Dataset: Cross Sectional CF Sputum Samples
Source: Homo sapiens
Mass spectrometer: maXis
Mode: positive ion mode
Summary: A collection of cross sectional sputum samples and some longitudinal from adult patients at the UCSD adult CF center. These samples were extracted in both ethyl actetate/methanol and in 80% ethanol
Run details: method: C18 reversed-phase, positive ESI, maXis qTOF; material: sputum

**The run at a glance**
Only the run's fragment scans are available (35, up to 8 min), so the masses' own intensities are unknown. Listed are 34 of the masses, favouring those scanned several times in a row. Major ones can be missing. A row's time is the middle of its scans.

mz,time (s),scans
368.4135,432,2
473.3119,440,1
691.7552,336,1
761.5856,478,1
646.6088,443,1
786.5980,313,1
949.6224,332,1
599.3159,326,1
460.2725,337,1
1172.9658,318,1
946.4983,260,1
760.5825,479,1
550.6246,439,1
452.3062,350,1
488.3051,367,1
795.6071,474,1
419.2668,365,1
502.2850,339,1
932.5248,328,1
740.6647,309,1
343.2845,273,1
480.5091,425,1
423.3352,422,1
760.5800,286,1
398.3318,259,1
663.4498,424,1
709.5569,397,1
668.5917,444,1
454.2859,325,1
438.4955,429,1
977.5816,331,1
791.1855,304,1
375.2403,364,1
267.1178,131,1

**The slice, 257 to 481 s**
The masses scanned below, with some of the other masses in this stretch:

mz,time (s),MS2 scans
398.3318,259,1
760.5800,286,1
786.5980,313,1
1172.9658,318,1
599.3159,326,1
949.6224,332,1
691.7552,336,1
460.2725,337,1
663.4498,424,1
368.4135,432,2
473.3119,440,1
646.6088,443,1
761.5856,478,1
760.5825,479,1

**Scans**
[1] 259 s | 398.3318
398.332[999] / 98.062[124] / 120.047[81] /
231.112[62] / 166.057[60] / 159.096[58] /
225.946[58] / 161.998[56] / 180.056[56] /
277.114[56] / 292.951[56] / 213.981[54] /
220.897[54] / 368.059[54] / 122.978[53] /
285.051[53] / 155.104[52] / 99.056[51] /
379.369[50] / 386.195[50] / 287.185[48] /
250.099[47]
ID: Small ions: 99.056 C4H7N2O+.

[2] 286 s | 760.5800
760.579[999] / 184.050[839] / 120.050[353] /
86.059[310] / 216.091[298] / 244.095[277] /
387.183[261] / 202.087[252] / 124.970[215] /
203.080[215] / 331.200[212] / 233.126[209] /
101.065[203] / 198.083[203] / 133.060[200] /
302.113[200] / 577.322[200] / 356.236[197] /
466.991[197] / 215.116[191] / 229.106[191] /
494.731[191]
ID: Best ion formula, uncertain: C42H83NO8P+. A better scan would help confirm this.

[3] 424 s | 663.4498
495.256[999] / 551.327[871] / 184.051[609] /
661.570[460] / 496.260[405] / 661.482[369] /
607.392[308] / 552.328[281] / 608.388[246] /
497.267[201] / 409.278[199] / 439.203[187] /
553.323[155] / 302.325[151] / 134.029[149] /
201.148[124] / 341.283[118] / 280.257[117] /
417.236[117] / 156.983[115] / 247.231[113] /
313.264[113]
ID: Best ion formula, uncertain: C42H64O4P+. Much of the strong signal is not assigned to this ion.

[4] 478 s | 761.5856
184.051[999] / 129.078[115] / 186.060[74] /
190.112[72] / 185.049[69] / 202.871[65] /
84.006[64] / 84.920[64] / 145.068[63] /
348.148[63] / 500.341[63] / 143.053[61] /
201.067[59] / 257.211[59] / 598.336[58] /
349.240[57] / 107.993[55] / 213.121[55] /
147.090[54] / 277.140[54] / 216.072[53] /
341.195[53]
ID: Best ion formula, uncertain: C42H83NO8P+. What was isolated is the M+1 isotope of that ion. Confidence 0.51.

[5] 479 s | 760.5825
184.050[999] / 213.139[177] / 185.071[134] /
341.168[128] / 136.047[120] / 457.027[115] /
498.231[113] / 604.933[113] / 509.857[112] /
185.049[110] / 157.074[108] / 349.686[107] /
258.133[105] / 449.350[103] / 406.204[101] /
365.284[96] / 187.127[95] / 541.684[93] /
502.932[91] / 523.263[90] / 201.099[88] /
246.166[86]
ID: Best ion formula, uncertain: C42H83NO8P+. Confidence 0.53.
Peak formulas, by exact mass:
449.350 C27H47NO4+•
258.133 C12H20NO5+

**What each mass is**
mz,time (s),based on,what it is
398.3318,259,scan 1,unknown
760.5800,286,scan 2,tentatively C42H83NO8P+
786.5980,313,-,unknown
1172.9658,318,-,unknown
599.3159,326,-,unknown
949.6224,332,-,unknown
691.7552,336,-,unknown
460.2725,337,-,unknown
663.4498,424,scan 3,tentatively C42H64O4P+ (the spectrum may be mixed)
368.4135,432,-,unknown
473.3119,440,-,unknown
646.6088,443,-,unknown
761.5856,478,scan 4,perhaps an isotope peak of C42H83NO8P+
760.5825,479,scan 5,tentatively C42H83NO8P+